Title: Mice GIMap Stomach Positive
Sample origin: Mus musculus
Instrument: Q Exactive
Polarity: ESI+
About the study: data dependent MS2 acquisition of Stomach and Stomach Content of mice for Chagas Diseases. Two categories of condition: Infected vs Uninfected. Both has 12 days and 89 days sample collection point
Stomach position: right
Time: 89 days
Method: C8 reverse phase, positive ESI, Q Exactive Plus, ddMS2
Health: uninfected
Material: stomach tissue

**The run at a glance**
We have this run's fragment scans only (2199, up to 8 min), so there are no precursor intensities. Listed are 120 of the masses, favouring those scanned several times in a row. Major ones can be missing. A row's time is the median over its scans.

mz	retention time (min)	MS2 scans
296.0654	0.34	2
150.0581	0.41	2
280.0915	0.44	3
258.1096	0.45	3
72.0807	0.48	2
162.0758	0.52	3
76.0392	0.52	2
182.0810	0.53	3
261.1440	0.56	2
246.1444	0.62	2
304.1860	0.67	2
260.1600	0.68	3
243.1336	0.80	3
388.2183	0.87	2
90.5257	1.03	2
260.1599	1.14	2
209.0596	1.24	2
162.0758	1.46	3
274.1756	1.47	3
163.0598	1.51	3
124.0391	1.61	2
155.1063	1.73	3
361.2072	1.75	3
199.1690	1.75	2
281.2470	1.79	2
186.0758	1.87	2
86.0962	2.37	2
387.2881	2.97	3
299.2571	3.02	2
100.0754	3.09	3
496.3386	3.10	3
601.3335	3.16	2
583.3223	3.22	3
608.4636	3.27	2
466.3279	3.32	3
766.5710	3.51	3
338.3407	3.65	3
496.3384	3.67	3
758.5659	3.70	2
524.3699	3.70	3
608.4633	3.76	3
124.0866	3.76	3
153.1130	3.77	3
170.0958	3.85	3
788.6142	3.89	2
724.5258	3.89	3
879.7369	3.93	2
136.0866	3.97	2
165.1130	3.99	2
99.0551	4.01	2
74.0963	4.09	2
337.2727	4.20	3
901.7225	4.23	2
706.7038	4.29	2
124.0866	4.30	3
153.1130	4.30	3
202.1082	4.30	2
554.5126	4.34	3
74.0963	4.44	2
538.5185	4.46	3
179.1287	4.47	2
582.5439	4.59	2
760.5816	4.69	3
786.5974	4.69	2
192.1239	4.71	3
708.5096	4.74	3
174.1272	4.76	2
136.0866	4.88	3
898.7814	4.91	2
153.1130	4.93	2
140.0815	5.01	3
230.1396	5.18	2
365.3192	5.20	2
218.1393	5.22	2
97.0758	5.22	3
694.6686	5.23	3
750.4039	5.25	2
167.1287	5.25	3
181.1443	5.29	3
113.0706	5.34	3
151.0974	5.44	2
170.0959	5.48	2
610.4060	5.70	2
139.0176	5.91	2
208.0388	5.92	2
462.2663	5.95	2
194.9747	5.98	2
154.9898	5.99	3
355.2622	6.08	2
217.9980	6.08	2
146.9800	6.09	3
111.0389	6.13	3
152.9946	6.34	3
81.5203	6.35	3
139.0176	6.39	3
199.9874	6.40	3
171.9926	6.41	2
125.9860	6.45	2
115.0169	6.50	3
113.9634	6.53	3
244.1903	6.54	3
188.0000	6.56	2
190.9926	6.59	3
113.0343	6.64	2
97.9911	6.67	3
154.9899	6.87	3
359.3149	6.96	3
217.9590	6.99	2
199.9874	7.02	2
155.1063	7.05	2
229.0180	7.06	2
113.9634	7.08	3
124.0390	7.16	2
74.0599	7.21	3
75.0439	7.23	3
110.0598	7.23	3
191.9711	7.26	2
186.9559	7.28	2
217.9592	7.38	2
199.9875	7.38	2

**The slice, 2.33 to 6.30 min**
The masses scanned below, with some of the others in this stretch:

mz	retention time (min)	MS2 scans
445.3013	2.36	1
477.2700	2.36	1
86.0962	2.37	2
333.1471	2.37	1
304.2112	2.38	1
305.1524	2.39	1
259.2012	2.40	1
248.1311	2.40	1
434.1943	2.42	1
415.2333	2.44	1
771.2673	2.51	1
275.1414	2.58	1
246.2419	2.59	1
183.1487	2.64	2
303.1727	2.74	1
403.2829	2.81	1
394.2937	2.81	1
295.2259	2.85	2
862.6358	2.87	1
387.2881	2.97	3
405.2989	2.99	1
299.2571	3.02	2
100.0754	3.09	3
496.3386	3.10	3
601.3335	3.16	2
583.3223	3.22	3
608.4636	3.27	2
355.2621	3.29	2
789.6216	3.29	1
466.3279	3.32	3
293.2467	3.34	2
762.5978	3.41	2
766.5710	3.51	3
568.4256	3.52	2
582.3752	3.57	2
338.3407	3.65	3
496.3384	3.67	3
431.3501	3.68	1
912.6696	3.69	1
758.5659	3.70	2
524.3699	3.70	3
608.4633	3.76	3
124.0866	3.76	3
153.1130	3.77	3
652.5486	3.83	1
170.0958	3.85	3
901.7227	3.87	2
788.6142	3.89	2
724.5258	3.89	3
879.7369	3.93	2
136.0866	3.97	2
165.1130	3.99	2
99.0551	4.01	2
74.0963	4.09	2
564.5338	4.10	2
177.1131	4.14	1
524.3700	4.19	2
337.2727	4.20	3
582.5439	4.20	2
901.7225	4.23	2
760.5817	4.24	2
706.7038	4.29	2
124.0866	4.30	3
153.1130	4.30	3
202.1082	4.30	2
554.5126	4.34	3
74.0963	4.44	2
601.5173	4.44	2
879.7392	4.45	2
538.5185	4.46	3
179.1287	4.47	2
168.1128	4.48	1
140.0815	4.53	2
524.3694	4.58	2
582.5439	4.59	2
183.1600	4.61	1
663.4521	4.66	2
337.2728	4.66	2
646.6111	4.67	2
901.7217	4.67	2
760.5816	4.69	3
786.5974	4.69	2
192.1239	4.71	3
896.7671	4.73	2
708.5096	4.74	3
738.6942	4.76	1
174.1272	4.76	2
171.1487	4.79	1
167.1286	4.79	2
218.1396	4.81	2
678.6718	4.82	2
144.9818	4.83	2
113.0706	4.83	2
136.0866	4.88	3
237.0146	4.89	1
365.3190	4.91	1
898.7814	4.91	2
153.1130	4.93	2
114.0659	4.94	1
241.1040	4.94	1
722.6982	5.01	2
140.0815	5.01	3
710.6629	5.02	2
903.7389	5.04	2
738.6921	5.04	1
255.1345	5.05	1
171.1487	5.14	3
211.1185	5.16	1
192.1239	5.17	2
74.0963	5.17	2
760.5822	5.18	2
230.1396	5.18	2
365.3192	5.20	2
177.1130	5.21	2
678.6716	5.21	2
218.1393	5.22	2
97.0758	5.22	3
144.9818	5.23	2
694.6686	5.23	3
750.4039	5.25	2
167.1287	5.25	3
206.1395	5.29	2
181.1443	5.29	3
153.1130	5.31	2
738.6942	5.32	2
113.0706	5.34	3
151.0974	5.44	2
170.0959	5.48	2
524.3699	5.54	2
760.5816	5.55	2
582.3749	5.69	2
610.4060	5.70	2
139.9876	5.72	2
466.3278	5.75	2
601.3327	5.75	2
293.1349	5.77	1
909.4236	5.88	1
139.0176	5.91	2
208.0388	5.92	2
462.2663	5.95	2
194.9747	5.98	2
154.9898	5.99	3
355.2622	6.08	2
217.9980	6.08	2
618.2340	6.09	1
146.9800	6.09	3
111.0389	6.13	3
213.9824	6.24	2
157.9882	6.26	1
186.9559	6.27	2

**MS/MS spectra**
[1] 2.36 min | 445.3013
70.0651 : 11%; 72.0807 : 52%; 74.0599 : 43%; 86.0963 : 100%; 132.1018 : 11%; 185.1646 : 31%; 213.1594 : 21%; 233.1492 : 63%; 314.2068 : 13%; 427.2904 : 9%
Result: Likely formula C21H40N4O6 ([M+H]+, ion C21H41N4O6+). Confidence 0.99.
Assigned peaks:
  m/z 427.2904 C21H39N4O5+ loss of H2O
  m/z 314.2068 C15H28N3O4+
  m/z 233.1492 C10H21N2O4+
  m/z 213.1594 C11H21N2O2+
  m/z 185.1646 C10H21N2O+
  m/z 132.1018 C6H14NO2+
  m/z 86.0963 C5H12N+
  m/z 74.0599 C3H8NO+
  m/z 72.0807 C4H10N+
  m/z 70.0651 C4H8N+

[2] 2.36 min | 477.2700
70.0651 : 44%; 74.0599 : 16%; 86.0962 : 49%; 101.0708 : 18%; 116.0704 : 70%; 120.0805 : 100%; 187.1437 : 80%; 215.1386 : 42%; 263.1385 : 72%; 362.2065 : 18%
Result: Likely formula C24H36N4O6 ([M+H]+, ion C24H37N4O6+). Confidence 1.00. Class: Polypeptides.
Candidates for C24H36N4O6 [M+H]+, with the chance of each:
  CCC(C)C(NC(=O)C(N)C(C)O)C(=O)NC(Cc1ccccc1)C(=O)N1CCCC1C(=O)O (in silico) (0.19)
  CC(C)CC(NC(=O)C(N)C(C)O)C(=O)NC(Cc1ccccc1)C(=O)N1CCCC1C(=O)O (in silico) (0.03)
  something else (0.78)
Assigned peaks:
  m/z 362.2065 C19H28N3O4+
  m/z 263.1385 C14H19N2O3+
  m/z 215.1386 C10H19N2O3+
  m/z 187.1437 C9H19N2O2+
  m/z 120.0805 C8H10N+
  m/z 116.0704 C5H10NO2+
  m/z 101.0708 C4H9N2O+
  m/z 86.0962 C5H12N+
  m/z 74.0599 C3H8NO+
  m/z 70.0651 C4H8N+

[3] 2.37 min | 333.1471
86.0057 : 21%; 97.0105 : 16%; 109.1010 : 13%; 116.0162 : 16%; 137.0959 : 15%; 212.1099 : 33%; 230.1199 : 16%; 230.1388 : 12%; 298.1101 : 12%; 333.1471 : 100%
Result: The ion is C14H25N2O5S+. Confidence 0.96. Class: Carboxylic acids and derivatives.
Assigned peaks:
  m/z 333.1471 precursor
  m/z 298.1101 C14H20NO4S+ loss of H2O + NH3
  m/z 230.1388 C11H20NO4+
  m/z 230.1199 C11H20NO2S+
  m/z 212.1099 C11H18NOS+
  m/z 137.0959 C9H13O+
  m/z 116.0162 C4H6NOS+
  m/z 109.1010 C8H13+
  m/z 97.0105 C5H5S+
  m/z 86.0057 C3H4NS+

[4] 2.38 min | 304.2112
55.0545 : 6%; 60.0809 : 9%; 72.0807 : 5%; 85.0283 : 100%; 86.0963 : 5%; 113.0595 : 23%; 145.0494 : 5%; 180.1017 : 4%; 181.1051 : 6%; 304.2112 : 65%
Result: Fragments are those of a acylcarnitine. Mass fits CAR 8:0;O, C15H29NO5, as [M+H]+.
Assigned peaks:
  m/z 304.2112 precursor
  m/z 145.0494 C6H9O4+
  m/z 113.0595 C6H9O2+
  m/z 86.0963 C5H12N+
  m/z 85.0283 C4H5O2+
  m/z 72.0807 C4H10N+
  m/z 60.0809 C3H10N+
  m/z 55.0545 C4H7+

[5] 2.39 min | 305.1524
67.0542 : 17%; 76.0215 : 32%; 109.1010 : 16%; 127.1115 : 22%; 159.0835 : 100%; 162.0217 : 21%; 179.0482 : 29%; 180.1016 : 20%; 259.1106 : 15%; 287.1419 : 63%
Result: Likely formula C13H24N2O4S ([M+H]+, ion C13H25N2O4S+). Confidence 0.92. Class: Carboxylic acids and derivatives.
Assigned peaks:
  m/z 287.1419 C13H23N2O3S+ loss of H2O
  m/z 259.1106 C11H19N2O3S+ loss of C2H6O
  m/z 180.1016 C10H14NO2+
  m/z 179.0482 C5H11N2O3S+
  m/z 162.0217 C5H8NO3S+
  m/z 159.0835 C8H15OS+
  m/z 127.1115 C8H15O+
  m/z 109.1010 C8H13+
  m/z 76.0215 C2H6NS+
  m/z 67.0542 C5H7+

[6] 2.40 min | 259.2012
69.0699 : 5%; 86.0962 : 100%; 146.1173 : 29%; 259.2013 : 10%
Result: Likely formula C13H26N2O3 ([M+H]+, ion C13H27N2O3+). Confidence 0.98. Class: Carboxylic acids and derivatives.
Assigned peaks:
  m/z 259.2013 precursor
  m/z 146.1173 C7H16NO2+
  m/z 86.0962 C5H12N+
  m/z 69.0699 C5H9+

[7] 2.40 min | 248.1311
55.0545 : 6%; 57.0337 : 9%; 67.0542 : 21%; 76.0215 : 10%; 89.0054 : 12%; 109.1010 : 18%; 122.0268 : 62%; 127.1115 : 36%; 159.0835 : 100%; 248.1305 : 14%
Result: Likely formula C11H21NO3S ([M+H]+, ion C11H22NO3S+). Confidence 0.99. Class: Carboxylic acids and derivatives.
Candidates for C11H21NO3S [M+H]+, with the chance of each:
  CCCCCC(=O)CCSCC(N)C(=O)O (in silico) (0.16)
  something else (0.84)
Assigned peaks:
  m/z 248.1305 precursor
  m/z 159.0835 C8H15OS+ loss of C3H7NO2
  m/z 127.1115 C8H15O+
  m/z 122.0268 C3H8NO2S+
  m/z 109.1010 C8H13+
  m/z 89.0054 C3H5OS+
  m/z 76.0215 C2H6NS+
  m/z 67.0542 C5H7+
  m/z 57.0337 C3H5O+
  m/z 55.0545 C4H7+

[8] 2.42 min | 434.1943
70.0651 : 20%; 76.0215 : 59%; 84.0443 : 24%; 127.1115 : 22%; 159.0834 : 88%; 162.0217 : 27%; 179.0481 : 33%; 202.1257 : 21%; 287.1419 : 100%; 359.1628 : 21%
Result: Likely formula C18H31N3O7S ([M+H]+, ion C18H32N3O7S+). Confidence 0.96. Class: Carboxylic acids and derivatives.
Candidates for C18H31N3O7S [M+H]+, with the chance of each:
  CCCCCC(=O)CCSCC(NC(=O)CCC(N)C(=O)O)C(=O)NCC(=O)O (in silico) (0.21)
  something else (0.79)
Assigned peaks:
  m/z 359.1628 C16H27N2O5S+ loss of C2H5NO2
  m/z 287.1419 C13H23N2O3S+
  m/z 202.1257 C10H20NOS+
  m/z 162.0217 C5H8NO3S+
  m/z 159.0834 C8H15OS+
  m/z 127.1115 C8H15O+
  m/z 84.0443 C4H6NO+
  m/z 76.0215 C2H6NS+
  m/z 70.0651 C4H8N+

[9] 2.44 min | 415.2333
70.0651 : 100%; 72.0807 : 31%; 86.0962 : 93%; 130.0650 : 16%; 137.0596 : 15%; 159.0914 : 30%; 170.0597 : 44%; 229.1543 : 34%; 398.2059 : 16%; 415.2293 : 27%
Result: Likely formula C22H30N4O4 ([M+H]+, ion C22H31N4O4+). Confidence 1.00.
Candidates for C22H30N4O4 [M+H]+, with the chance of each:
  CCC(C)C(NC(=O)C1CCCN1C(=O)C(N)Cc1c[nH]c2ccccc12)C(=O)O (0.49)
  CC(C)CC(NC(=O)C1CCCN1C(=O)C(N)Cc1c[nH]c2ccccc12)C(=O)O (0.05)
  something else (0.46)
Assigned peaks:
  m/z 415.2293 precursor
  m/z 398.2059 C22H28N3O4+ loss of NH3
  m/z 229.1543 C11H21N2O3+
  m/z 170.0597 C11H8NO+
  m/z 159.0914 C10H11N2+
  m/z 137.0596 C8H9O2+
  m/z 130.0650 C9H8N+
  m/z 86.0962 C5H12N+
  m/z 72.0807 C4H10N+
  m/z 70.0651 C4H8N+

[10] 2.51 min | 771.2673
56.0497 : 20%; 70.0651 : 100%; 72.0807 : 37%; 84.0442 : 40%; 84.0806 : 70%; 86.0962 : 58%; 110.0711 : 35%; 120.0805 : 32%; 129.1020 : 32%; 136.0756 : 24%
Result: Low-mass fragments fit 136.0756 C8H10NO+, 129.1020 C6H13N2O+, 120.0805 C8H10N+, 110.0711 C5H8N3+, 86.0962 C5H12N+, 84.0806 C5H10N+, 84.0442 C4H6NO+, 72.0807 C4H10N+, 70.0651 C4H8N+, 56.0497 C3H6N+. Commonly read as 136.0756 (tyrosine immonium), 120.0805 (phenylalanine immonium), 110.0711 (histidine immonium), though other structures fit. No formula scored well. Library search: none.

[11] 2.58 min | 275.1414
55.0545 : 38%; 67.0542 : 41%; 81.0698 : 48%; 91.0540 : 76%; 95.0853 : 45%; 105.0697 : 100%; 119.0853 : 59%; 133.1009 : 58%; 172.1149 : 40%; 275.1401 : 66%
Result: Likely formula C12H22N2O3S ([M+H]+, ion C12H23N2O3S+). Confidence 0.86. Class: Carboxylic acids and derivatives. A better scan would help confirm this.
Candidates for C12H22N2O3S [M+H]+, with the chance of each:
  CCCCCCC1NC(C(=O)NCC(=O)O)CS1 (in silico) (0.15)
  something else (0.85)
Assigned peaks:
  m/z 275.1401 precursor
  m/z 172.1149 C9H18NS+
  m/z 133.1009 C10H13+
  m/z 119.0853 C9H11+
  m/z 105.0697 C8H9+
  m/z 95.0853 C7H11+
  m/z 91.0540 C7H7+
  m/z 81.0698 C6H9+
  m/z 67.0542 C5H7+
  m/z 55.0545 C4H7+

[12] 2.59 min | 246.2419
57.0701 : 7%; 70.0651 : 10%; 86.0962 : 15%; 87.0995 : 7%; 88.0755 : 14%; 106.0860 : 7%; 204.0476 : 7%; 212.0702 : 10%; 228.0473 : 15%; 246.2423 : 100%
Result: The ion is C14H32NO2+.

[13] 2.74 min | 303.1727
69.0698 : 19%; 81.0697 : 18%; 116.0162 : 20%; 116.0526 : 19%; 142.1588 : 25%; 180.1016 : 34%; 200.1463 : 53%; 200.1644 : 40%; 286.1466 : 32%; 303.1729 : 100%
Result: Tentative composition C14H27N2O3S+. Confidence 0.85.
Assigned peaks:
  m/z 303.1729 precursor
  m/z 286.1466 C14H24NO3S+ loss of NH3
  m/z 200.1644 C11H22NO2+
  m/z 200.1463 C11H22NS+
  m/z 180.1016 C10H14NO2+
  m/z 142.1588 C9H20N+
  m/z 116.0526 C5H10NS+
  m/z 116.0162 C4H6NOS+
  m/z 81.0697 C6H9+
  m/z 69.0698 C5H9+

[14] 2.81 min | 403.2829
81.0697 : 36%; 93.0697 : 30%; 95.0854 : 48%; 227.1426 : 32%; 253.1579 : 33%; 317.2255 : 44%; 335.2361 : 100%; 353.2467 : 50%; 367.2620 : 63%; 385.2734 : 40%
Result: Precursor loses H2O to 385.2734, 2 H2O to 367.2620. Low-mass fragments fit 95.0854 C7H11+, 93.0697 C7H9+, 81.0697 C6H9+. No formula scored well. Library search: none.

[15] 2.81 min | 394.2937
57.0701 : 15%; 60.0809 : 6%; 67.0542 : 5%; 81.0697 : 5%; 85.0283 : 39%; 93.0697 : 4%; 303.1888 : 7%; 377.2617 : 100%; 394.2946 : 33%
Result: Tentative composition C23H40NO4+.

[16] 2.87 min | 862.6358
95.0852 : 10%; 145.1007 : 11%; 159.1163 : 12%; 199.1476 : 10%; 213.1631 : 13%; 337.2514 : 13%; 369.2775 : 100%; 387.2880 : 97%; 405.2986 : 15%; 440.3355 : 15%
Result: Tentative composition C50H88NO10+. Another ion of the same compound would help confirm this. Confidence 0.68.
Assigned peaks:
  m/z 440.3355 C25H46NO5+
  m/z 405.2986 C25H41O4+
  m/z 387.2880 C25H39O3+
  m/z 369.2775 C25H37O2+
  m/z 337.2514 C24H33O+
  m/z 213.1631 C16H21+
  m/z 199.1476 C15H19+
  m/z 159.1163 C12H15+
  m/z 145.1007 C11H13+
  m/z 95.0852 C7H11+

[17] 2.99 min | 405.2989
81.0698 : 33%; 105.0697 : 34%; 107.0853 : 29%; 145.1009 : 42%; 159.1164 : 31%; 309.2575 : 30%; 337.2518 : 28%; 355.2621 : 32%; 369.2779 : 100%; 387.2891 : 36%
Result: Likely COC(=O)CCC(C)C1CCC2C3CC(=O)C4CC(O)CCC4(C)C3CCC12C or a close isomer (C25H40O4, [M+H]+). Confidence 0.89. Class: Steroids and steroid derivatives.
Candidates for C25H40O4 [M+H]+, with the chance of each:
  COC(=O)CCC(C)C1CCC2C3CC(=O)C4CC(O)CCC4(C)C3CCC12C (0.18)
  COC(=O)CCC(C)C1CCC2C3C(=O)CC4CC(O)CCC4(C)C3CCC12C (0.11)
  COC(=O)CCC(C)C1CCC2C3CCC4CC(O)CCC4(C)C34OC4CC12C (0.06)
  COC(=O)CCC(C)C1CCC2C3CCC4COC(=O)CCC4(C)C3CCC12C (0.03)
  COC(=O)CCC(C)C1CCC2C3CCC4CC(=O)CCC4(C)C3CC(O)C12C (0.03)
  something else (0.59)
Assigned peaks:
  m/z 387.2891 C25H39O3+ loss of H2O
  m/z 369.2779 C25H37O2+ loss of 2 H2O
  m/z 355.2621 C24H35O2+
  m/z 337.2518 C24H33O+
  m/z 309.2575 C23H33+
  m/z 159.1164 C12H15+
  m/z 145.1009 C11H13+
  m/z 107.0853 C8H11+
  m/z 105.0697 C8H9+
  m/z 81.0698 C6H9+

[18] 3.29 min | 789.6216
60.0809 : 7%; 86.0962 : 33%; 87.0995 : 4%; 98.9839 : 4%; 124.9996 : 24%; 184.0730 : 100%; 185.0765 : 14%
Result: Low-mass fragments fit 86.0962 C5H12N+, 60.0809 C3H10N+. No formula scored well. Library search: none.

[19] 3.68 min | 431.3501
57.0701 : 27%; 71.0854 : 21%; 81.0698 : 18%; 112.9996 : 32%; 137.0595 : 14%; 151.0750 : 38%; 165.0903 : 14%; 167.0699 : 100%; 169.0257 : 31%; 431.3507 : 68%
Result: Likely formula C28H46O3 ([M+H]+, ion C28H47O3+). Confidence 0.73.
Candidates for C28H46O3 [M+H]+, with the chance of each:
  CC(=CCC1=C(O)C(C)=C(C)C(=O)C1=O)CCCC(C)CCCC(C)CCCC(C)C (0.25)
  CC1=C(C)C2=C(CCC(C)(CCCC(C)CCCC(C)CCCC(C)C)O2)C(=O)C1=O (0.19)
  2-hexadecyl-2,7,8-trimethyl-3,4-dihydrochromene-5,6-dione, CCCCCCCCCCCCCCCCC1(C)CCC2=C(O1)C(C)=C(C)C(=O)C2=O (0.03)
  something else (0.53)
Assigned peaks:
  m/z 431.3507 precursor
  m/z 167.0699 C9H11O3+
  m/z 165.0903 C10H13O2+
  m/z 151.0750 C9H11O2+
  m/z 137.0595 C8H9O2+
  m/z 81.0698 C6H9+
  m/z 71.0854 C5H11+
  m/z 57.0701 C4H9+

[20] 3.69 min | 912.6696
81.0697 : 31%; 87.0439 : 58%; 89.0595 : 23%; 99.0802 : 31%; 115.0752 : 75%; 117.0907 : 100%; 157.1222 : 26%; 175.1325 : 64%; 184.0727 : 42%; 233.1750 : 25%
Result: Low-mass fragments fit 157.1222 C9H17O2+, 117.0907 C6H13O2+, 115.0752 C6H11O2+, 99.0802 C6H11O+, 89.0595 C4H9O2+, 87.0439 C4H7O2+, 81.0697 C6H9+. Commonly read as 89.0595 (polyethylene glycol unit), though other structures fit. No formula scored well. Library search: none.

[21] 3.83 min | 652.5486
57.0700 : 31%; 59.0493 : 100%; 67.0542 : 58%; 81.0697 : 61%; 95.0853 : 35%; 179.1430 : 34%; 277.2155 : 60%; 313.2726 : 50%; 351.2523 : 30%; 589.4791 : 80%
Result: Tentative composition C39H74NO6+.
Assigned peaks:
  m/z 351.2523 C21H35O4+
  m/z 313.2726 C19H37O3+
  m/z 277.2155 C18H29O2+
  m/z 179.1430 C12H19O+
  m/z 95.0853 C7H11+
  m/z 81.0697 C6H9+
  m/z 67.0542 C5H7+
  m/z 59.0493 C3H7O+
  m/z 57.0700 C4H9+

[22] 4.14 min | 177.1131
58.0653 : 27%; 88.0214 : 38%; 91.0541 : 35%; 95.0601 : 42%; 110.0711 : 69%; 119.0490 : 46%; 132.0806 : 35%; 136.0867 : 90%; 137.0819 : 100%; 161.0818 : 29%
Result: Tentative composition C9H13N4+. Confidence 0.69.
Assigned peaks:
  m/z 161.0818 C8H9N4+ loss of CH4
  m/z 137.0819 C6H9N4+ loss of C3H4
  m/z 136.0867 C7H10N3+ loss of C2H3N
  m/z 110.0711 C5H8N3+ loss of C4H5N
  m/z 95.0601 C5H7N2+ loss of C4H6N2
  m/z 91.0541 C7H7+ loss of C2H6N4
  m/z 58.0653 C3H8N+

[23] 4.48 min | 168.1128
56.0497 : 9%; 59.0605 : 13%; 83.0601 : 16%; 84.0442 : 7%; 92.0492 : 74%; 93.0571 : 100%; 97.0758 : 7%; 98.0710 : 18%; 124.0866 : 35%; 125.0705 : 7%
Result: [M+NH4]+ of C8H10N2O; best candidate, uncertain: APH, CC(=O)NNc1ccccc1. Confidence 0.51.
Candidates for C8H10N2O [M+NH4]+, with the chance of each:
  APH, CC(=O)NNc1ccccc1 (0.51)
  N-anilino-N-methylformamide, CN(C=O)Nc1ccccc1 (0.03)
  something else (0.46)
Assigned peaks:
  m/z 125.0705 C6H9N2O+ loss of C2H5N
  m/z 124.0866 C6H10N3+ loss of C2H4O
  m/z 98.0710 C4H8N3+ loss of C4H6O
  m/z 97.0758 C5H9N2+ loss of C3H5NO
  m/z 93.0571 C6H7N+•
  m/z 92.0492 C6H6N+ loss of C2H8N2O
  m/z 84.0442 C4H6NO+ loss of C4H8N2
  m/z 83.0601 C4H7N2+ loss of C4H7NO
  m/z 59.0605 C2H7N2+
  m/z 56.0497 C3H6N+

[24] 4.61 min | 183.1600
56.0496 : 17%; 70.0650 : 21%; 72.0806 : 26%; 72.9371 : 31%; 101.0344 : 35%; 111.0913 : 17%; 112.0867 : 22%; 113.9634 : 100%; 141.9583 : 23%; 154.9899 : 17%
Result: Tentative composition C9H19N4+. Much of the strong signal is not assigned to this ion.

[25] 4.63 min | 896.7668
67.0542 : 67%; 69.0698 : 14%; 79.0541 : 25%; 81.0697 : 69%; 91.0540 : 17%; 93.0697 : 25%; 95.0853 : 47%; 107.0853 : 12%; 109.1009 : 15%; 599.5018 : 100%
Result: [M+NH4]+ of TG 54:6, C57H98O6 (rule-based lipid annotation).
Assigned peaks:
  m/z 599.5018 C39H67O4+
  m/z 109.1009 C8H13+
  m/z 107.0853 C8H11+
  m/z 95.0853 C7H11+
  m/z 93.0697 C7H9+
  m/z 91.0540 C7H7+
  m/z 81.0697 C6H9+
  m/z 79.0541 C6H7+
  m/z 69.0698 C5H9+
  m/z 67.0542 C5H7+

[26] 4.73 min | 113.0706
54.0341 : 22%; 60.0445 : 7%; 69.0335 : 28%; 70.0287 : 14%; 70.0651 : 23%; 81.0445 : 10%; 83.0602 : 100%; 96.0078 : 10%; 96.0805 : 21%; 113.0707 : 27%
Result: Likely formula C5H8N2O ([M+H]+, ion C5H9N2O+). Confidence 0.73.
Candidates for C5H8N2O [M+H]+, with the chance of each:
  2H-pyrimidin-1-ylmethanol, OCN1C=CC=NC1 (0.13)
  something else (0.87)
Assigned peaks:
  m/z 113.0707 precursor
  m/z 83.0602 C4H7N2+ loss of CH2O
  m/z 81.0445 C4H5N2+ loss of CH4O
  m/z 70.0651 C4H8N+ loss of HNCO
  m/z 70.0287 C3H4NO+ loss of C2H5N
  m/z 69.0335 C4H5O+ loss of CH4N2
  m/z 60.0445 C2H6NO+ loss of C3H3N
  m/z 54.0341 C3H4N+ loss of C2H5NO

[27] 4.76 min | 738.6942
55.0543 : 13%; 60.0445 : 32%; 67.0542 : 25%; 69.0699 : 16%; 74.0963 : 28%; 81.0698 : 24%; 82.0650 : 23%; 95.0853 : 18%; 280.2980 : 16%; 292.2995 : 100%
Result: A weak lead: Cer 46:1;O4, C46H91NO5, [M+H]+. Confidence 0.62.
Assigned peaks:
  m/z 292.2995 C20H38N+
  m/z 95.0853 C7H11+
  m/z 82.0650 C5H8N+
  m/z 81.0698 C6H9+
  m/z 74.0963 C4H12N+
  m/z 69.0699 C5H9+
  m/z 67.0542 C5H7+
  m/z 60.0445 C2H6NO+
  m/z 55.0543 C4H7+

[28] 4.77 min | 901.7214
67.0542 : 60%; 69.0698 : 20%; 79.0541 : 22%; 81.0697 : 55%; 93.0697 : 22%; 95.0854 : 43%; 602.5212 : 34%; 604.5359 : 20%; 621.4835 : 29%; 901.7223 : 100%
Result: Comes out with scan 25, and the two masses fit one molecule, C57H98O6, as [M+NH4]+ there and [M+Na]+ here. The ion is then C57H98NaO6+.
Assigned peaks:
  m/z 901.7223 precursor
  m/z 621.4835 C39H66NaO4+
  m/z 95.0854 C7H11+
  m/z 93.0697 C7H9+
  m/z 81.0697 C6H9+
  m/z 79.0541 C6H7+
  m/z 69.0698 C5H9+
  m/z 67.0542 C5H7+

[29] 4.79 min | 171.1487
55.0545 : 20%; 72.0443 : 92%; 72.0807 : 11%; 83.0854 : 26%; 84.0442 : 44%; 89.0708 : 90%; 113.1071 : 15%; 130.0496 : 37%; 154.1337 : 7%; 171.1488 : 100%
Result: Likely formula C9H18N2O ([M+H]+, ion C9H19N2O+). Confidence 0.80.
Assigned peaks:
  m/z 171.1488 precursor
  m/z 113.1071 C6H13N2+ loss of C3H6O
  m/z 89.0708 C3H9N2O+ loss of C6H10
  m/z 84.0442 C4H6NO+ loss of C5H13N
  m/z 83.0854 C6H11+ loss of C3H8N2O
  m/z 72.0807 C4H10N+ loss of C5H9NO
  m/z 72.0443 C3H6NO+ loss of C6H13N
  m/z 55.0545 C4H7+

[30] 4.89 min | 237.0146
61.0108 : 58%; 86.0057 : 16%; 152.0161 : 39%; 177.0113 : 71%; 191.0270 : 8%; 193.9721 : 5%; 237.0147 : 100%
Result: [M+H]+ of C10H8N2OS2; best candidate, uncertain: 2-(4,5-dihydro-1,3-thiazol-2-yl)-1,3-benzothiazol-6-ol, Oc1ccc2nc(C3=NCCS3)sc2c1. Confidence 0.54. Class: Benzothiazoles.
Candidates for C10H8N2OS2 [M+H]+, with the chance of each:
  2-(4,5-dihydro-1,3-thiazol-2-yl)-1,3-benzothiazol-6-ol, Oc1ccc2nc(C3=NCCS3)sc2c1 (0.54)
  something else (0.46)
Assigned peaks:
  m/z 237.0147 precursor
  m/z 191.0270 C9H7N2OS+ loss of CH2S
  m/z 177.0113 C8H5N2OS+ loss of C2H4S
  m/z 152.0161 C7H6NOS+ loss of C3H3NS
  m/z 86.0057 C3H4NS+
  m/z 61.0108 C2H5S+

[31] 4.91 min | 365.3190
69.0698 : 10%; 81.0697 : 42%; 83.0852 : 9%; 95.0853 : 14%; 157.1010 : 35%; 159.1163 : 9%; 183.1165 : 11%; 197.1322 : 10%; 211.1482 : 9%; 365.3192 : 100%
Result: Likely formula C27H44O2 ([M+H-2H2O]+, ion C27H41+). Confidence 0.84. Class: Steroids and steroid derivatives.
Assigned peaks:
  m/z 365.3192 precursor
  m/z 211.1482 C16H19+
  m/z 197.1322 C15H17+
  m/z 183.1165 C14H15+
  m/z 159.1163 C12H15+
  m/z 157.1010 C12H13+
  m/z 95.0853 C7H11+
  m/z 83.0852 C6H11+
  m/z 81.0697 C6H9+
  m/z 69.0698 C5H9+

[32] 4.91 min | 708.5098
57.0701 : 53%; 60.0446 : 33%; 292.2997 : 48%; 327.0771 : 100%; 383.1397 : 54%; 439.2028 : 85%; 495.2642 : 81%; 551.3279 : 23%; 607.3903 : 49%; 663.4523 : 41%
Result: Tentative composition C49H67NNaO+. Confidence 0.54.
Assigned peaks:
  m/z 663.4523 C47H60NaO+ loss of C2H7N
  m/z 607.3903 C43H52NaO+
  m/z 551.3279 C39H44NaO+
  m/z 495.2642 C35H36NaO+
  m/z 439.2028 C31H28NaO+
  m/z 383.1397 C27H20NaO+
  m/z 327.0771 C23H12NaO+
  m/z 292.2997 C20H38N+
  m/z 60.0446 C2H6NO+
  m/z 57.0701 C4H9+

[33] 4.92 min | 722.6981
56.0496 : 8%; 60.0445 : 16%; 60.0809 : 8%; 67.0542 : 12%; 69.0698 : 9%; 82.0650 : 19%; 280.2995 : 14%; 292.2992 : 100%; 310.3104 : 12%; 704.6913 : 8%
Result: Likely formula C46H91NO4 ([M+H]+, ion C46H92NO4+). Confidence 0.89.
Assigned peaks:
  m/z 704.6913 C46H90NO3+ loss of H2O
  m/z 310.3104 C20H40NO+
  m/z 292.2992 C20H38N+
  m/z 280.2995 C19H38N+
  m/z 82.0650 C5H8N+
  m/z 69.0698 C5H9+
  m/z 67.0542 C5H7+
  m/z 60.0809 C3H10N+
  m/z 60.0445 C2H6NO+
  m/z 56.0496 C3H6N+

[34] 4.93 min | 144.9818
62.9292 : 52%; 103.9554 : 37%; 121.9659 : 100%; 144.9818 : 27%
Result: Likely inorganic or metal-containing ion. Confidence 0.80.

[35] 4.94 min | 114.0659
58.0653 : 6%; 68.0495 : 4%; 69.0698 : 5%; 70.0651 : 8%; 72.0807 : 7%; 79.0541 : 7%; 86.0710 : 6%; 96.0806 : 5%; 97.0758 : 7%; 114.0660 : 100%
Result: The ion is C4H8N3O+.

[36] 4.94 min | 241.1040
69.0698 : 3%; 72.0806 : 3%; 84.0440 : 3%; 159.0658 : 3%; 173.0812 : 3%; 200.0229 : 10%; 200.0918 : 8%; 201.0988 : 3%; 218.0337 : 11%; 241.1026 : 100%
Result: Low-mass fragments fit 159.0658 C8H7N4+, 84.0440 C4H6NO+, 72.0806 C4H10N+, 69.0698 C5H9+. Commonly read as 84.0440 (glutamate or glutamine fragment), though other structures fit. No formula scored well. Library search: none.

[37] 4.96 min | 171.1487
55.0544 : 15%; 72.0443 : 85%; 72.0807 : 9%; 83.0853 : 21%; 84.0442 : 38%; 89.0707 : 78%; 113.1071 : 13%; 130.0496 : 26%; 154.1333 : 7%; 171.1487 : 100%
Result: Likely formula C9H18N2O ([M+H]+, ion C9H19N2O+). Confidence 0.80.
Assigned peaks:
  m/z 171.1487 precursor
  m/z 113.1071 C6H13N2+ loss of C3H6O
  m/z 89.0707 C3H9N2O+ loss of C6H10
  m/z 84.0442 C4H6NO+ loss of C5H13N
  m/z 83.0853 C6H11+ loss of C3H8N2O
  m/z 72.0807 C4H10N+ loss of C5H9NO
  m/z 72.0443 C3H6NO+ loss of C6H13N
  m/z 55.0544 C4H7+

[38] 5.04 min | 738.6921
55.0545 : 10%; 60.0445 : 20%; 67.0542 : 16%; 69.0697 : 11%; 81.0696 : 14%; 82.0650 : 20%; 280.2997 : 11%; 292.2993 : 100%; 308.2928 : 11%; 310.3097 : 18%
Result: A weak lead: Cer 46:1;O4, C46H91NO5, [M+H]+. Confidence 0.62.
Assigned peaks:
  m/z 310.3097 C20H40NO+
  m/z 292.2993 C20H38N+
  m/z 280.2997 C19H38N+
  m/z 82.0650 C5H8N+
  m/z 81.0696 C6H9+
  m/z 69.0697 C5H9+
  m/z 67.0542 C5H7+
  m/z 60.0445 C2H6NO+
  m/z 55.0545 C4H7+

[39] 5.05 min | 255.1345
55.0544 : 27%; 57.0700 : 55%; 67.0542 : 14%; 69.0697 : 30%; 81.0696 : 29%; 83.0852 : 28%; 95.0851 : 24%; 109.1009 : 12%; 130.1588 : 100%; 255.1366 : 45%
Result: Tentative composition C13H15N6+. Another ion of the same compound would help confirm this. Confidence 0.70.
Assigned peaks:
  m/z 255.1366 precursor
  m/z 95.0851 C7H11+
  m/z 83.0852 C6H11+
  m/z 81.0696 C6H9+
  m/z 69.0697 C5H9+
  m/z 67.0542 C5H7+
  m/z 57.0700 C4H9+
  m/z 55.0544 C4H7+

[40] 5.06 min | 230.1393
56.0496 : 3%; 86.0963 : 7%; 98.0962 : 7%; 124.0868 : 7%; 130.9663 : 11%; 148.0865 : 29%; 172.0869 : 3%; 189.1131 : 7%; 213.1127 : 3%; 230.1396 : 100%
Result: Likely formula C12H15N5 ([M+H]+, ion C12H16N5+). Confidence 0.71.
Assigned peaks:
  m/z 230.1396 precursor
  m/z 213.1127 C12H13N4+ loss of NH3
  m/z 189.1131 C10H13N4+ loss of C2H3N
  m/z 172.0869 C10H10N3+ loss of C2H6N2
  m/z 148.0865 C8H10N3+ loss of C4H6N2
  m/z 124.0868 C6H10N3+
  m/z 98.0962 C6H12N+
  m/z 86.0963 C5H12N+
  m/z 56.0496 C3H6N+

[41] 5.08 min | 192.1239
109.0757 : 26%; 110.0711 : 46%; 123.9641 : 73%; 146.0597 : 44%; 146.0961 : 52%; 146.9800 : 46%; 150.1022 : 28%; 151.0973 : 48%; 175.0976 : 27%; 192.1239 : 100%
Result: Tentative composition C9H14N5+. Confidence 0.57.
Assigned peaks:
  m/z 192.1239 precursor
  m/z 175.0976 C9H11N4+ loss of NH3
  m/z 151.0973 C7H11N4+ loss of C2H3N
  m/z 150.1022 C8H12N3+ loss of CH2N2
  m/z 110.0711 C5H8N3+ loss of C4H6N2
  m/z 109.0757 C6H9N2+ loss of C3H5N3

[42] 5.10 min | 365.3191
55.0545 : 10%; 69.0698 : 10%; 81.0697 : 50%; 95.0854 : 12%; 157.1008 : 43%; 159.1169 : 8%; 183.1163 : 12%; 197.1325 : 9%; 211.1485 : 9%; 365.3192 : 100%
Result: Likely formula C27H44O2 ([M+H-2H2O]+, ion C27H41+). Confidence 0.84. Class: Steroids and steroid derivatives.
Assigned peaks:
  m/z 365.3192 precursor
  m/z 211.1485 C16H19+
  m/z 197.1325 C15H17+
  m/z 183.1163 C14H15+
  m/z 159.1169 C12H15+
  m/z 157.1008 C12H13+
  m/z 95.0854 C7H11+
  m/z 81.0697 C6H9+
  m/z 69.0698 C5H9+
  m/z 55.0545 C4H7+

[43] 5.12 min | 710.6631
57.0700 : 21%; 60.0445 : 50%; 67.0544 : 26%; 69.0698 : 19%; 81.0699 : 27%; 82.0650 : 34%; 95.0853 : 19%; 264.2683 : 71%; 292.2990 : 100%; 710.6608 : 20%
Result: Tentative composition C44H88NO5+. Confidence 0.71.
Assigned peaks:
  m/z 710.6608 precursor
  m/z 292.2990 C20H38N+
  m/z 264.2683 C18H34N+
  m/z 95.0853 C7H11+
  m/z 82.0650 C5H8N+
  m/z 81.0699 C6H9+
  m/z 69.0698 C5H9+
  m/z 67.0544 C5H7+
  m/z 60.0445 C2H6NO+
  m/z 57.0700 C4H9+

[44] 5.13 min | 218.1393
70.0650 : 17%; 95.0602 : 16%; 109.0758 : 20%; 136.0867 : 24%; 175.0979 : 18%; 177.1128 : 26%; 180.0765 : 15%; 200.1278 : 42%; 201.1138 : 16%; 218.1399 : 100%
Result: The ion is C11H16N5+. A better scan would help confirm this. Confidence 0.92.
Assigned peaks:
  m/z 218.1399 precursor
  m/z 201.1138 C11H13N4+ loss of NH3
  m/z 175.0979 C9H11N4+ loss of C2H5N
  m/z 136.0867 C7H10N3+ loss of C4H6N2
  m/z 109.0758 C6H9N2+
  m/z 95.0602 C5H7N2+
  m/z 70.0650 C4H8N+

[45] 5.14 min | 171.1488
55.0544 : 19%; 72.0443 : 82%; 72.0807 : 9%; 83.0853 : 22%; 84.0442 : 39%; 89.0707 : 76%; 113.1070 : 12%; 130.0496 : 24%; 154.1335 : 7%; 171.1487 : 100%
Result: Likely formula C9H18N2O ([M+H]+, ion C9H19N2O+). Confidence 0.88.
Candidates for C9H18N2O [M+H]+, with the chance of each:
  3-Cyclohexyl-1,1-dimethylurea, CN(C)C(=O)NC1CCCCC1 (0.24)
  something else (0.76)
Assigned peaks:
  m/z 171.1487 precursor
  m/z 113.1070 C6H13N2+ loss of C3H6O
  m/z 89.0707 C3H9N2O+ loss of C6H10
  m/z 84.0442 C4H6NO+ loss of C5H13N
  m/z 83.0853 C6H11+ loss of C3H8N2O
  m/z 72.0807 C4H10N+ loss of C5H9NO
  m/z 72.0443 C3H6NO+ loss of C6H13N
  m/z 55.0544 C4H7+

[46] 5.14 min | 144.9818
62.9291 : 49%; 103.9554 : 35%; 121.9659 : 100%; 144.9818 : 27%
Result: Likely inorganic or metal-containing ion. Confidence 0.80.

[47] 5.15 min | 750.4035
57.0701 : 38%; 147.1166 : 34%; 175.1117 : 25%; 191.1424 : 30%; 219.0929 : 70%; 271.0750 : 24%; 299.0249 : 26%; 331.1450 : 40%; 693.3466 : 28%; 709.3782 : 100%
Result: Tentative composition C39H60NO13+. This spectrum alone may not be enough to confirm it. Confidence 0.57.
Assigned peaks:
  m/z 709.3782 C37H57O13+ loss of C2H3N
  m/z 693.3466 C36H53O13+ loss of C3H7N
  m/z 299.0249 C8H11O12+
  m/z 271.0750 C19H11O2+
  m/z 191.1424 C13H19O+
  m/z 175.1117 C12H15O+
  m/z 147.1166 C11H15+
  m/z 57.0701 C4H9+

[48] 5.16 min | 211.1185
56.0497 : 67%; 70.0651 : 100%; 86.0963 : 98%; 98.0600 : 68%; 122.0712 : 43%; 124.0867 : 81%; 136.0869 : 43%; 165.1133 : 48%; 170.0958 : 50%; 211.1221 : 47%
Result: Tentative composition C9H15N4O2+. Confidence 0.51.
Assigned peaks:
  m/z 165.1133 C8H13N4+ loss of CH2O2
  m/z 136.0869 C7H10N3+ loss of C2H5NO2
  m/z 124.0867 C6H10N3+ loss of C3H5NO2
  m/z 122.0712 C6H8N3+ loss of C3H7NO2
  m/z 98.0600 C5H8NO+
  m/z 86.0963 C5H12N+
  m/z 70.0651 C4H8N+
  m/z 56.0497 C3H6N+

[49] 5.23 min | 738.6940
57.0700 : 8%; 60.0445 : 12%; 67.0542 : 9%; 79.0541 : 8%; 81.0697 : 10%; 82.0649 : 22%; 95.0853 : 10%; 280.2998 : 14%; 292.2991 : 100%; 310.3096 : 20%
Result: Tentative composition C46H92NO5+. Confidence 0.71.
Assigned peaks:
  m/z 310.3096 C20H40NO+
  m/z 292.2991 C20H38N+
  m/z 280.2998 C19H38N+
  m/z 95.0853 C7H11+
  m/z 82.0649 C5H8N+
  m/z 81.0697 C6H9+
  m/z 79.0541 C6H7+
  m/z 67.0542 C5H7+
  m/z 60.0445 C2H6NO+
  m/z 57.0700 C4H9+

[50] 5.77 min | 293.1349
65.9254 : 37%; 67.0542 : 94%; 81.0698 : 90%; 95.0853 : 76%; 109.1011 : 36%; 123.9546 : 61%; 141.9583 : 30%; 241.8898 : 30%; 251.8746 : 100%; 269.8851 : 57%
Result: Low-mass fragments fit 109.1011 C8H13+, 95.0853 C7H11+, 81.0698 C6H9+, 67.0542 C5H7+. No formula scored well. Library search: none.

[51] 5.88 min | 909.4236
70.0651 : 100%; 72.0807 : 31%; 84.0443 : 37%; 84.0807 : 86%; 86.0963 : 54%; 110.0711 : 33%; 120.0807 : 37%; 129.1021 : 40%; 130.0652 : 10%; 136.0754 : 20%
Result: Low-mass fragments fit 136.0754 C8H10NO+, 130.0652 C9H8N+, 129.1021 C6H13N2O+, 120.0807 C8H10N+, 110.0711 C5H8N3+, 86.0963 C5H12N+, 84.0807 C5H10N+, 84.0443 C4H6NO+, 72.0807 C4H10N+, 70.0651 C4H8N+. Commonly read as 136.0754 (tyrosine immonium), 120.0807 (phenylalanine immonium), 110.0711 (histidine immonium), though other structures fit. No formula scored well. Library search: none.

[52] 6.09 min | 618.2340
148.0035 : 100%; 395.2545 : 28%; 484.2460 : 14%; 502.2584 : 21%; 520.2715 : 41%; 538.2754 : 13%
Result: [M+Na]+ of C26H45NO10S2; a weak lead is 3-Sulfocholyltaurine, CC(CCC(=O)NCCS(=O)(=O)O)C1CCC2C3C(O)CC4CC(OS(=O)(=O)O)CCC4(C)C3CC(O)C12C or something close to it. Confidence 0.52. Class: Steroids and steroid derivatives.
Candidates for C26H45NO10S2 [M+Na]+, with the chance of each:
  3-Sulfocholyltaurine, CC(CCC(=O)NCCS(=O)(=O)O)C1CCC2C3C(O)CC4CC(OS(=O)(=O)O)CCC4(C)C3CC(O)C12C (0.14)
  CC(CCC(=O)NCCS(=O)(=O)O)C1CCC2C3C(OS(=O)(=O)O)CC4CC(O)CCC4(C)C3CC(O)C12C (0.09)
  CC(CCC(=O)NCCS(=O)(=O)O)C1CCC2C3C(OS(=O)(=O)O)C(O)C4CC(O)CCC4(C)C3CCC12C (0.07)
  something else (0.70)
Assigned peaks:
  m/z 538.2754 C26H43NaO10+•
  m/z 502.2584 C25H42O8S+•

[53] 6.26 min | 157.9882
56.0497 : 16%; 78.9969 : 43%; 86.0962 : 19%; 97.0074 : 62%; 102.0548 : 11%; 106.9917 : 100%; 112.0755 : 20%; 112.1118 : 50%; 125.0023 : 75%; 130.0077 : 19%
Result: No formula scored well. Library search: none.

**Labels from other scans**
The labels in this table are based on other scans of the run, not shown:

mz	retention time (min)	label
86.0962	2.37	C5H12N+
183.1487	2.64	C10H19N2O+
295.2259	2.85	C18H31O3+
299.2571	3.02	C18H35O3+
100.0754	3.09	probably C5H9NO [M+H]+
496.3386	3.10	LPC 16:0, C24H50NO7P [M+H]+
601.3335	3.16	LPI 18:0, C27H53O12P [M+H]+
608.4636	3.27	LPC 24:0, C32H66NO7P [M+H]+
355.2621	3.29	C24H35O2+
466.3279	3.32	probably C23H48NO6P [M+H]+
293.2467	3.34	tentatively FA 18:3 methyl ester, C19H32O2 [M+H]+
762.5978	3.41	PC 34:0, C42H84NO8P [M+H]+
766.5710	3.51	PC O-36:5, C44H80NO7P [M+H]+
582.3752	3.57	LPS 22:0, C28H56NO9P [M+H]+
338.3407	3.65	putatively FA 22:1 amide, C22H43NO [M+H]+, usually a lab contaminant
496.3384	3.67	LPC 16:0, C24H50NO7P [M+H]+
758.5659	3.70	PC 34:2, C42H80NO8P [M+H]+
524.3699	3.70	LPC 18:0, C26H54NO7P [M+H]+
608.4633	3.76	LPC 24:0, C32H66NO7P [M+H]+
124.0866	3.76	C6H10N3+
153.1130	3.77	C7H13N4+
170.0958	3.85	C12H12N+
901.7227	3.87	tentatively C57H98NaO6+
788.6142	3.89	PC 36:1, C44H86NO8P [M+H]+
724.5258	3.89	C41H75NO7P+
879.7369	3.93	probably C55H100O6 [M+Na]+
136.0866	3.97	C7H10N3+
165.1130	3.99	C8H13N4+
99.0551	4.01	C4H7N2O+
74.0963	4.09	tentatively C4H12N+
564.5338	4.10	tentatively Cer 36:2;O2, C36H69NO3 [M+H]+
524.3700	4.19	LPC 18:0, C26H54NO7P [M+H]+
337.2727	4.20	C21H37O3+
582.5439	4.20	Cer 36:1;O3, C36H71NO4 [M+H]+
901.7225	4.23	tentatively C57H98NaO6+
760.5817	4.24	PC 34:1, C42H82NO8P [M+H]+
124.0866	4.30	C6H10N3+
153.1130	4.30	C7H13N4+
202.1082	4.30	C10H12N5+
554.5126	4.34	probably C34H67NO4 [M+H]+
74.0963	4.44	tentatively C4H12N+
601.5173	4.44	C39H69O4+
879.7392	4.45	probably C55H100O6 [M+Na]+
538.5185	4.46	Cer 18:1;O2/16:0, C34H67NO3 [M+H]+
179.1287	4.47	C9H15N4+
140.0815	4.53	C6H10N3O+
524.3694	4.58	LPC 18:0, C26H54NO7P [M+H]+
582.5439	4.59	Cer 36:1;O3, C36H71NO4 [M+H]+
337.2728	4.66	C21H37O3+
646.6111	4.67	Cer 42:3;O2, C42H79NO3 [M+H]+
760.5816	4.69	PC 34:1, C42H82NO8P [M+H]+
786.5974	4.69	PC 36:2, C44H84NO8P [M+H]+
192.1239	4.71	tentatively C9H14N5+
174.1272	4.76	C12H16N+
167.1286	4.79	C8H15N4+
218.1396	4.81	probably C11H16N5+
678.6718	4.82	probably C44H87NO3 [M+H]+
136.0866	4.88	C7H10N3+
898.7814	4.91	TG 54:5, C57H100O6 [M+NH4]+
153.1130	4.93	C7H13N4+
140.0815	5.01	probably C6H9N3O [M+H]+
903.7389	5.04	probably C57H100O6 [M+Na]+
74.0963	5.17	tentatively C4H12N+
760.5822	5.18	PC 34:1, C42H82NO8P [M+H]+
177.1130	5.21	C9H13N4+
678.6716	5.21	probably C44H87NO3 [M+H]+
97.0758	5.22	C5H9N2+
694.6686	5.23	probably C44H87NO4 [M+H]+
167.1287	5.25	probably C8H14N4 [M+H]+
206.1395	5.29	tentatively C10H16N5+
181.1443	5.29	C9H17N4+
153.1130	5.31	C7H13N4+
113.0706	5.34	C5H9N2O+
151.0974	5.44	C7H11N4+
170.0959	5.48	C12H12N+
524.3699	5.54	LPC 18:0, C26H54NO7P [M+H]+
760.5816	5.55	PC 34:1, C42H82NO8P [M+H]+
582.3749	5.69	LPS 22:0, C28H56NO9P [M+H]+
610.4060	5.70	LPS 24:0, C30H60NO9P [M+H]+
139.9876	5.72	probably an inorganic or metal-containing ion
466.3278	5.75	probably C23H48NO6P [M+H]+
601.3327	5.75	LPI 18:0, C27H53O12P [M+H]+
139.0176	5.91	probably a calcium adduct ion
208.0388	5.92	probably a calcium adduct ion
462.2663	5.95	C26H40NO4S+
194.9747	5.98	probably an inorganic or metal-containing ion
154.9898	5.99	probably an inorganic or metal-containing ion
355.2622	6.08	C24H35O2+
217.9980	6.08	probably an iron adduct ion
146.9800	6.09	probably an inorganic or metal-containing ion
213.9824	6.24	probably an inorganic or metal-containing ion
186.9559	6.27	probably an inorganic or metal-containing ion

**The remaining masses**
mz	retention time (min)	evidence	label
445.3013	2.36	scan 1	probably C21H40N4O6 [M+H]+
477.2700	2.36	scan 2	probably C24H36N4O6 [M+H]+
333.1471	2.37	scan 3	C14H25N2O5S+
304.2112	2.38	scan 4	CAR 8:0;O, C15H29NO5 [M+H]+
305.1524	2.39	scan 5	probably C13H24N2O4S [M+H]+
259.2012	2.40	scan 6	probably C13H26N2O3 [M+H]+
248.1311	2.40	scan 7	probably C11H21NO3S [M+H]+
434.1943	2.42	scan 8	probably C18H31N3O7S [M+H]+
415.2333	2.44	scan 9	probably C22H30N4O4 [M+H]+
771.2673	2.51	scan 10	unknown
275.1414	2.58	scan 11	probably C12H22N2O3S [M+H]+
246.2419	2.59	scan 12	probably C14H32NO2+
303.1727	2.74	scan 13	tentatively C14H27N2O3S+
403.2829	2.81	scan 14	unknown
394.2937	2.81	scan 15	tentatively C23H40NO4+
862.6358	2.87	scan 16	tentatively C50H88NO10+
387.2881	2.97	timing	probably [M+H-H2O]+ of the molecule that gives 405.2989 (C25H40O4)
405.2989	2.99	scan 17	likely COC(=O)CCC(C)C1CCC2C3CC(=O)C4CC(O)CCC4(C)C3CCC12C or an isomer, C25H40O4 [M+H]+
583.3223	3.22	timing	probably [M+H-H2O]+ of the molecule that gives 601.3335 (LPI 18:0)
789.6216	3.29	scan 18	unknown
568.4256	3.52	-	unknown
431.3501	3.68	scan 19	probably C28H46O3 [M+H]+
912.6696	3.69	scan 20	unknown
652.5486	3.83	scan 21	tentatively C39H74NO6+
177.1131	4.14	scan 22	tentatively C9H13N4+
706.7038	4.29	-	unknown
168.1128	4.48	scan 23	tentatively APH, C8H10N2O [M+NH4]+
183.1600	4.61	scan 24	tentatively C9H19N4+ (the spectrum may be mixed)
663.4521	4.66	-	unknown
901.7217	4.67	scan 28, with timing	probably [M+Na]+ of the molecule that gives 896.7671 (TG 54:6)
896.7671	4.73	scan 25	TG 54:6, C57H98O6 [M+NH4]+
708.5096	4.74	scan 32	tentatively C49H67NNaO+
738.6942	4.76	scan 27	tentatively Cer 46:1;O4, C46H91NO5 [M+H]+
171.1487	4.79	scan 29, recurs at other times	probably C9H18N2O [M+H]+ (perhaps background, or a peak's tail)
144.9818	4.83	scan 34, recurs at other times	probably an inorganic or metal-containing ion (perhaps background, or a peak's tail)
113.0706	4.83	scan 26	probably C5H8N2O [M+H]+
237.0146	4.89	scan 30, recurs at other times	tentatively 2-(4,5-dihydro-1,3-thiazol-2-yl)-1,3-benzothiazol-6-ol, C10H8N2OS2 [M+H]+ (perhaps background, or a peak's tail)
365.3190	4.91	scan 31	probably C27H44O2 [M+H-2H2O]+
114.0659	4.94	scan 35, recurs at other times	probably C4H8N3O+ (perhaps background, or a peak's tail)
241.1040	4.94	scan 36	unknown
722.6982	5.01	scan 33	probably C46H91NO4 [M+H]+
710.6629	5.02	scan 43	tentatively C44H88NO5+
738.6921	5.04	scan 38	tentatively Cer 46:1;O4, C46H91NO5 [M+H]+
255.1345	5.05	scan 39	tentatively C13H15N6+
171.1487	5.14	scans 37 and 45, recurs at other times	probably C9H18N2O [M+H]+ (perhaps background, or a peak's tail)
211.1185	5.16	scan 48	tentatively C9H15N4O2+
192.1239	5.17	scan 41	tentatively C9H14N5+
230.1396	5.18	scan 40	probably C12H15N5 [M+H]+
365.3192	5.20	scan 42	probably C27H44O2 [M+H-2H2O]+
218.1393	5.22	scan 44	probably C11H16N5+
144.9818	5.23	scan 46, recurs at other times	probably an inorganic or metal-containing ion (perhaps background, or a peak's tail)
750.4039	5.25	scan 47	tentatively C39H60NO13+
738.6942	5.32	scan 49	tentatively C46H92NO5+
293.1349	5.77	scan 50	unknown
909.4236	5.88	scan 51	unknown
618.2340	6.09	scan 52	tentatively 3-Sulfocholyltaurine or an isomer, C26H45NO10S2 [M+Na]+
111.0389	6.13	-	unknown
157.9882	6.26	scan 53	unknown

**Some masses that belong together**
- At 2.99 min, 2 masses probably come from one molecule, likely COC(=O)CCC(C)C1CCC2C3CC(=O)C4CC(O)CCC4(C)C3CCC12C or an isomer (C25H40O4): 405.2989 [M+H]+ and 387.2881 [M+H-H2O]+.
- At 3.16 min, 2 masses probably come from one molecule, LPI 18:0 (C27H53O12P): 601.3335 [M+H]+ and 583.3223 [M+H-H2O]+.
- At 4.73 min, 2 masses probably come from one molecule, TG 54:6 (C57H98O6): 896.7671 [M+NH4]+ and 901.7217 [M+Na]+.